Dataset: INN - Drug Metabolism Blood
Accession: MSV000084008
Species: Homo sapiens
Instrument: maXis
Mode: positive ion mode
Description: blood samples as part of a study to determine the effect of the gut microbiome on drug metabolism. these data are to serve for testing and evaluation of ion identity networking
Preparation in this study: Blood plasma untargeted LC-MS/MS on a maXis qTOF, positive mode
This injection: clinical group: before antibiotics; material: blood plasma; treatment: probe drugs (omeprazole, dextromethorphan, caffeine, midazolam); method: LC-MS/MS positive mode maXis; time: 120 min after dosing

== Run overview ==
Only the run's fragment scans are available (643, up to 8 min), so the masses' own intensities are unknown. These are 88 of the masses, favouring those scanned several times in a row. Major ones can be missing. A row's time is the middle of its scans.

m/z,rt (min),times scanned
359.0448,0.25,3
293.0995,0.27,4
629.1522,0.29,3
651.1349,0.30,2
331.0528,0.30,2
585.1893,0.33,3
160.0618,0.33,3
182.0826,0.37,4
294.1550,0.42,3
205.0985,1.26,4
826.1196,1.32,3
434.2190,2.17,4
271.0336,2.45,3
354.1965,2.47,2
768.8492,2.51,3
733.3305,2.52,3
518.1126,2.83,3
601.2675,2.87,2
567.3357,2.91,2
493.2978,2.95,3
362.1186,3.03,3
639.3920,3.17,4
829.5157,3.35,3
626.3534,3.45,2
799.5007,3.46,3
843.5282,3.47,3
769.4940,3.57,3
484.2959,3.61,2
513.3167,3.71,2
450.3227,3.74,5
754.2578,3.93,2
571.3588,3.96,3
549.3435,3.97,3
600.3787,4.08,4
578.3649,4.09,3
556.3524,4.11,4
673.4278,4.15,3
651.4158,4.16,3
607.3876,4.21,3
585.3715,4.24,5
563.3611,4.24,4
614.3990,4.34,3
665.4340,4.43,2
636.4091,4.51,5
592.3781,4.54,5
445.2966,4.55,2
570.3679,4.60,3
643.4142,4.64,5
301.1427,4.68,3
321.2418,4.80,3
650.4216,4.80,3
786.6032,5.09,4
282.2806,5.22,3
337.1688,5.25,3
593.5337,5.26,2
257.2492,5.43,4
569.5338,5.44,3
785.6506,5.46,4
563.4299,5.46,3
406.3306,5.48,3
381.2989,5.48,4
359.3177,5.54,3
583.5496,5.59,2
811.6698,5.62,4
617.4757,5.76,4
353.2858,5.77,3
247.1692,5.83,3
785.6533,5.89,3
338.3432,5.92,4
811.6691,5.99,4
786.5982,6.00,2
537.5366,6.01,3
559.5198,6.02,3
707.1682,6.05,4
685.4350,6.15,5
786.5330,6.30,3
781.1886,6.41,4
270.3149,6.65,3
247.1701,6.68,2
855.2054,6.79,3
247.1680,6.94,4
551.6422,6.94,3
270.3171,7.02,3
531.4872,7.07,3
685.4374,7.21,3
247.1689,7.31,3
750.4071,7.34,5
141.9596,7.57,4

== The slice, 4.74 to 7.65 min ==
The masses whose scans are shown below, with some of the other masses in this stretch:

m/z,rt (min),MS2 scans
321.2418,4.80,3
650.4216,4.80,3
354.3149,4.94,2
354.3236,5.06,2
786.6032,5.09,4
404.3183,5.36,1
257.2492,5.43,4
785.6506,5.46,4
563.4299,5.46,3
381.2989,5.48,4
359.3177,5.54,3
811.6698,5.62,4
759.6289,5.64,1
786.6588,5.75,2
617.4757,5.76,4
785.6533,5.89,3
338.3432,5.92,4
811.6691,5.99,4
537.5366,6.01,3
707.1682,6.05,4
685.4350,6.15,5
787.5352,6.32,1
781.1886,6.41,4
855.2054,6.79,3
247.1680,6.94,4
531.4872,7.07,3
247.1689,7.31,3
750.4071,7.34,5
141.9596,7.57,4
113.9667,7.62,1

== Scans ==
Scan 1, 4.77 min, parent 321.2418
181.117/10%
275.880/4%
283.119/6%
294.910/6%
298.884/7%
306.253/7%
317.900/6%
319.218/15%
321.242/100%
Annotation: Ion formula probably C20H33O3+. This scan alone may not settle the call.

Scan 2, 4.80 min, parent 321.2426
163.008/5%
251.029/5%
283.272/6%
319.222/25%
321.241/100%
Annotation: The ion is C20H33O3+. This scan alone may not settle the call.

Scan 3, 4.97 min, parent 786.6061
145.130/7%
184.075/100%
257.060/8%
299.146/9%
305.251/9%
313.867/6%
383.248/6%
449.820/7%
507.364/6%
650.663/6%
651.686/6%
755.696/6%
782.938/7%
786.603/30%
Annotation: Ion formula probably C44H85NO8P+. Confidence 0.58.
Peaks: 786.603 = C44H85NO8P+ precursor; 305.251 = C20H33O2+

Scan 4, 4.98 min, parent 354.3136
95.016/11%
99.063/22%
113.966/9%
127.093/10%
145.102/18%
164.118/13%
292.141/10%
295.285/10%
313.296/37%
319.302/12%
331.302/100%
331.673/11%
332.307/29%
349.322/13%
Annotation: Ion formula probably C23H41NNa+. This ion alone may not settle the call. Some main peaks are unassigned, so the spectrum may be mixed.

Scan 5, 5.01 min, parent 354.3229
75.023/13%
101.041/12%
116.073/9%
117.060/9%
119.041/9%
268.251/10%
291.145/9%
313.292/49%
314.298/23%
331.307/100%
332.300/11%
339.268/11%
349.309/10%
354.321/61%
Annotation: Unassigned.

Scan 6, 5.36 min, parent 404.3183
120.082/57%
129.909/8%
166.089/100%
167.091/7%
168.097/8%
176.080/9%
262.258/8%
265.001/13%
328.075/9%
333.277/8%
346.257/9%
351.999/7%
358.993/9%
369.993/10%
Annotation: The ion is C25H42NO3+. Some main peaks are unassigned, so the spectrum may be mixed.

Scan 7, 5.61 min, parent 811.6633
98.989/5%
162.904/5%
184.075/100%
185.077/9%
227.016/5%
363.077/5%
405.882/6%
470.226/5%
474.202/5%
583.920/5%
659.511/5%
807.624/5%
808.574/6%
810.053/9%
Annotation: Ion formula probably C47H92N2O6P+. Confidence 0.51.
Peaks: 659.511 = C36H72N2O6P+ loss of C11H20

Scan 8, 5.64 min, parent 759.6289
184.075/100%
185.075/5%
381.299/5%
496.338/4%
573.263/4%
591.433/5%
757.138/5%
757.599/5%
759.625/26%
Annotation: Likely formula C43H87N2O6P ([M+H]+, ion C43H88N2O6P+). This scan alone may not settle the call. Confidence 0.82.

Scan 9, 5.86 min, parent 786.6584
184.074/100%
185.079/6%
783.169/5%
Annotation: Ion formula probably C45H90N2O6P+. The selected precursor is its M+1 isotope peak. Confidence 0.58.

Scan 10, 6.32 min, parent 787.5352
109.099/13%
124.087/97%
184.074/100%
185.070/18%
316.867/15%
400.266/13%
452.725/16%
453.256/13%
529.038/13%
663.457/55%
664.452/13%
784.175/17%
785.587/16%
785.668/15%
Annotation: Ion formula probably C42H77NO10P+. The selected precursor is its M+1 isotope peak. Confidence 0.66.

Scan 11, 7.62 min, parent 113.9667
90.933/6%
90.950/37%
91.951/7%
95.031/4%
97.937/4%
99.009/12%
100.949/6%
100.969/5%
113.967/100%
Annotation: Likely inorganic or metal-containing ion. This scan alone may not settle the call. Confidence 0.75.

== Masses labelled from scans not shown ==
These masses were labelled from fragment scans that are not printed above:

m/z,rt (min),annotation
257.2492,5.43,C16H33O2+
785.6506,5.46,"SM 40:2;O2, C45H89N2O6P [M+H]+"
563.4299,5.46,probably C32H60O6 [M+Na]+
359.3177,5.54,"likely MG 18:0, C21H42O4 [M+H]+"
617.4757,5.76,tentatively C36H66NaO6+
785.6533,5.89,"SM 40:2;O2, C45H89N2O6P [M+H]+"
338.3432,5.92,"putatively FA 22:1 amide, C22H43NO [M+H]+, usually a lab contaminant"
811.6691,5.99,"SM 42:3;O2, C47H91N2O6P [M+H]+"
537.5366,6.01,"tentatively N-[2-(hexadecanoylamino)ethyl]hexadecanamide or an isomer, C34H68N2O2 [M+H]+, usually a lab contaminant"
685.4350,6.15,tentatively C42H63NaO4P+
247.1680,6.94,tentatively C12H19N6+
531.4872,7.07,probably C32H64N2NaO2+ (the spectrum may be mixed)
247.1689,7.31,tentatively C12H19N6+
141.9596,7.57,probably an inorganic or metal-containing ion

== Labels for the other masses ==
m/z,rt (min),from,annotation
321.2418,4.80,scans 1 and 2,tentatively C20H33O3+
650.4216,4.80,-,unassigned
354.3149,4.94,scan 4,tentatively C23H41NNa+ (the spectrum may be mixed)
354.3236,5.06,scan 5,unassigned
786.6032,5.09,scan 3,tentatively C44H85NO8P+
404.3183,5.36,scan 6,probably C25H42NO3+ (the spectrum may be mixed)
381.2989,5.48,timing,probably [M+Na]+ of the molecule that gives 359.3177 (likely MG 18:0)
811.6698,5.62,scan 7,tentatively C47H92N2O6P+
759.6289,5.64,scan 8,probably C43H87N2O6P [M+H]+
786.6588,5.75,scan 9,perhaps an isotope peak of C45H90N2O6P+
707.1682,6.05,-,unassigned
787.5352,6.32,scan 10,perhaps an isotope peak of C42H77NO10P+
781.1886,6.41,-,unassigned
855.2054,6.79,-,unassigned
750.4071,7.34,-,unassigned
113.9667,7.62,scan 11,probably an inorganic or metal-containing ion

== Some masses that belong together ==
- At 5.54 min, 2 masses probably come from one molecule, likely MG 18:0 (C21H42O4): 359.3177 [M+H]+ and 381.2989 [M+Na]+.